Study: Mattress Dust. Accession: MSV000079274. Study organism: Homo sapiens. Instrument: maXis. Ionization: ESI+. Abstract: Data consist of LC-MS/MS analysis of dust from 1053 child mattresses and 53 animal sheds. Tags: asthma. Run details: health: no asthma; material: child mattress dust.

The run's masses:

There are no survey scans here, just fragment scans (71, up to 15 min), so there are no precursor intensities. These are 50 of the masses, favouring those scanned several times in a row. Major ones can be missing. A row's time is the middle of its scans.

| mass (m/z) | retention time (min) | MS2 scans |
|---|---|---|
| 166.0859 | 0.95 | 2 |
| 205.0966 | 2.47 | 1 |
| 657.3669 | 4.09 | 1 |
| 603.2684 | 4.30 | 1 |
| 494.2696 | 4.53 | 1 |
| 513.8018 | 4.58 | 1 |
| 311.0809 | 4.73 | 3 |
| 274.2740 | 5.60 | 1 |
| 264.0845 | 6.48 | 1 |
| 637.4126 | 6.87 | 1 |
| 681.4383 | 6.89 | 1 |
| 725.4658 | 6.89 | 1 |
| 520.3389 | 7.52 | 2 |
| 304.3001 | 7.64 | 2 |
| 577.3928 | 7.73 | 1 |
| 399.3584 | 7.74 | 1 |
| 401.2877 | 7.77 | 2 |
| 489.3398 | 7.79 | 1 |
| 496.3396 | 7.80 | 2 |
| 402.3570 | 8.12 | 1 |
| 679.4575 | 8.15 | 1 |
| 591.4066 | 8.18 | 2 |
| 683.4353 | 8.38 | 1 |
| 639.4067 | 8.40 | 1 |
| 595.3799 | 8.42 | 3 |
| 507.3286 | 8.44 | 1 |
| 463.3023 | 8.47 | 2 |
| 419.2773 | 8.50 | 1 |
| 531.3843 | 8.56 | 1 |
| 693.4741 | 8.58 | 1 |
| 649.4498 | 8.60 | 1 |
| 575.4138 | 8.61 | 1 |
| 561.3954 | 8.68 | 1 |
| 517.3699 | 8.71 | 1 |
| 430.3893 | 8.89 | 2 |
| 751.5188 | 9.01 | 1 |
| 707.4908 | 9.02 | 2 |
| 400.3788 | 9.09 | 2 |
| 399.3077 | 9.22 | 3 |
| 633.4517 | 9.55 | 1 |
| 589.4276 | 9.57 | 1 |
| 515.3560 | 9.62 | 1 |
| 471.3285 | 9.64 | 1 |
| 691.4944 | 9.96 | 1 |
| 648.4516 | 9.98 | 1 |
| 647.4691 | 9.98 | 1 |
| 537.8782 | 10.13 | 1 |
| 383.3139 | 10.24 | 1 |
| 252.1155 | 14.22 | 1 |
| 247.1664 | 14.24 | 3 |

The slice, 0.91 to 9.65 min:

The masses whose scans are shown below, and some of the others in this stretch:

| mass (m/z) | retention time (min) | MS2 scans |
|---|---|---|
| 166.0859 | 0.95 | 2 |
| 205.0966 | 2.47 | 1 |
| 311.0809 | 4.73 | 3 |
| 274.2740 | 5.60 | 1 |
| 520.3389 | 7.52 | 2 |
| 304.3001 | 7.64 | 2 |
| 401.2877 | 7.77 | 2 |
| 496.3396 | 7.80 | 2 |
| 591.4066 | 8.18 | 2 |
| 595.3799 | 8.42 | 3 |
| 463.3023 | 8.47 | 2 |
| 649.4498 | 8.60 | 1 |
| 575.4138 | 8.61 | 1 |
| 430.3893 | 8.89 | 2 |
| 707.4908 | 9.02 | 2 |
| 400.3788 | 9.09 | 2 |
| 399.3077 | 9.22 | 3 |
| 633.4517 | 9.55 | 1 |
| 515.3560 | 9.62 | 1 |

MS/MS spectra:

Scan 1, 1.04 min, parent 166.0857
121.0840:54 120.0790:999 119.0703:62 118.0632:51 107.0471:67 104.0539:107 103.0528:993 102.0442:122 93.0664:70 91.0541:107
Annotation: [M+H]+, C9H11NO2, NC(Cc1ccccc1)C(=O)O, Phenylalanine [level 2]. (Organic acids and derivatives / Carboxylic acids and derivatives).
Fragment ions: 91.0541: C7H7+ benzyl/tropylium; 103.0528: C8H7+; 118.0632: C8H8N+; 120.0790: C8H10N+ phenylalanine immonium

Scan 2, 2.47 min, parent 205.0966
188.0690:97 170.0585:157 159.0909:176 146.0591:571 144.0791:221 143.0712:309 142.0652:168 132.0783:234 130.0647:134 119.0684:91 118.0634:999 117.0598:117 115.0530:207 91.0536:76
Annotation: Level 2: Tryptophan | C11H12N2O2 | [M+H]+ | NC(Cc1c[nH]c2ccccc12)C(=O)O Regioisomers cannot be ruled out by MS2.
Fragment ions: 91.0536: C7H7+; 115.0530: C9H7+; 118.0634: C8H8N+ (*c1c[nH]c2ccccc12); 130.0647: C9H8N+ indolylmethyl (quinolinium); 142.0652: C10H8N+; 144.0791: C10H10N+; 146.0591: C9H8NO+; 159.0909: C10H11N2+ tryptophan immonium; 170.0585: C11H8NO+; 188.0690: C11H10NO2+

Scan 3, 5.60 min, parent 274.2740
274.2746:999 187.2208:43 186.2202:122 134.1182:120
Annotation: Likely formula C16H36NO2 ([M]+, ion C16H36NO2+). Confidence 0.97.
Fragment ions: 134.1182: C6H16NO2+; 186.2202: C12H28N+; 274.2746: precursor
Chance of each structure for C16H36NO2 [M]+: decyl-[2-(2-hydroxyethoxy)ethyl]-dimethylazanium, CCCCCCCCCC[N+](C)(C)CCOCCO (0.19); decyl-(2-hydroxy-3-methoxypropyl)-dimethylazanium, CCCCCCCCCC[N+](C)(C)CC(O)COC (0.14); CCCCCCCCCC[N+](C)(C)CCC(O)CO (in silico) (0.04); not listed (0.63)

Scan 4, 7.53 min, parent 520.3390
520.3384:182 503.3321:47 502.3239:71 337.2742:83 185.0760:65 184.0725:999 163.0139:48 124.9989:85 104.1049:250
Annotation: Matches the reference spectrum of LPC 18:2: C26H50NO7P, ion [M+H]+. Double-bond position and branching are not determined.
Fragment ions: 124.9989: C2H6O4P+; 184.0725: C5H15NO4P+; 502.3239: C26H49NO6P+; 520.3384: precursor

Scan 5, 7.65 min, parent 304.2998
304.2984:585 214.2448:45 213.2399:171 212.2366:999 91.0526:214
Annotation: [M]+ of C21H38N: Benzododecinium, CCCCCCCCCCCC[N+](C)(C)Cc1ccccc1, or an isomer much like it. Confidence 0.97. Likely class: Benzene and substituted derivatives.
Fragment ions: 91.0526: C7H7+; 212.2366: C14H30N+; 304.2984: precursor

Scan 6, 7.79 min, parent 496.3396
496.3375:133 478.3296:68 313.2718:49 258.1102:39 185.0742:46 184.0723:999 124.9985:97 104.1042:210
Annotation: [M+H]+ of LPC 16:0, C24H50NO7P; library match, given at the level the spectrum supports. (lysophosphatidylcholine).
Fragment ions: 124.9985: C2H6O4P+; 184.0723: C5H15NO4P+; 313.2718: C19H37O3+; 478.3296: C24H49NO6P+; 496.3375: precursor

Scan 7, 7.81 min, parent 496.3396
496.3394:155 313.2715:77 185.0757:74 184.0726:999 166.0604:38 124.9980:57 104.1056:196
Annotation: Fragments are those of a lysophosphatidylcholine. Mass fits LPC 16:0, C24H50NO7P, as [M+H]+.
Fragment ions: 104.1056: C5H14NO+; 124.9980: C2H6O4P+; 184.0726: C5H15NO4P+; 313.2715: C19H37O3+; 496.3394: precursor

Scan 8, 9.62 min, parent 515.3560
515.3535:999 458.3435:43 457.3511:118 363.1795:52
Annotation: The ion is C26H52NaO8+. Confidence 0.94.

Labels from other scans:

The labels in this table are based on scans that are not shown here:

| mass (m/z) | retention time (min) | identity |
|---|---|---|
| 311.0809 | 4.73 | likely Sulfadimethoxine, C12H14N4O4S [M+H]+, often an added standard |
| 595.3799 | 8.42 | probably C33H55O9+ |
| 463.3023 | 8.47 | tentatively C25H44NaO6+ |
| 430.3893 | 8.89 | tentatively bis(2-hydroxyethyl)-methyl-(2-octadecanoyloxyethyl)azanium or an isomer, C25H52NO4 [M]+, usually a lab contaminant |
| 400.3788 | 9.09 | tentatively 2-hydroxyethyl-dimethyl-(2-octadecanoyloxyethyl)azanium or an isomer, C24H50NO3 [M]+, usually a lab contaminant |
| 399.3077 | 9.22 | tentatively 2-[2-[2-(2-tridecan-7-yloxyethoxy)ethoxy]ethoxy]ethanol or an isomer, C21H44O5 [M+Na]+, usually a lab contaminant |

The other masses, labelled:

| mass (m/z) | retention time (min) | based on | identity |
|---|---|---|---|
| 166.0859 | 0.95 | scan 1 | putatively Phenylalanine, C9H11NO2 [M+H]+ |
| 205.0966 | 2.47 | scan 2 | putatively Tryptophan, C11H12N2O2 [M+H]+ |
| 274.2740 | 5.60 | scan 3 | probably C16H36NO2 [M]+ |
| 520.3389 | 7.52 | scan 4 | putatively LPC 18:2, C26H50NO7P [M+H]+ |
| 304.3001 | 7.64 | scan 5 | Benzododecinium or an isomer, C21H38N [M]+, usually a lab contaminant |
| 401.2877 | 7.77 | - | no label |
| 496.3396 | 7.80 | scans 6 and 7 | putatively LPC 16:0, C24H50NO7P [M+H]+ |
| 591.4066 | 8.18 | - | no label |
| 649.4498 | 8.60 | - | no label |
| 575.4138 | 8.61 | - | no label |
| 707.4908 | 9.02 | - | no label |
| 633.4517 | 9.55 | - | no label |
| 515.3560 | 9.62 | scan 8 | C26H52NaO8+ |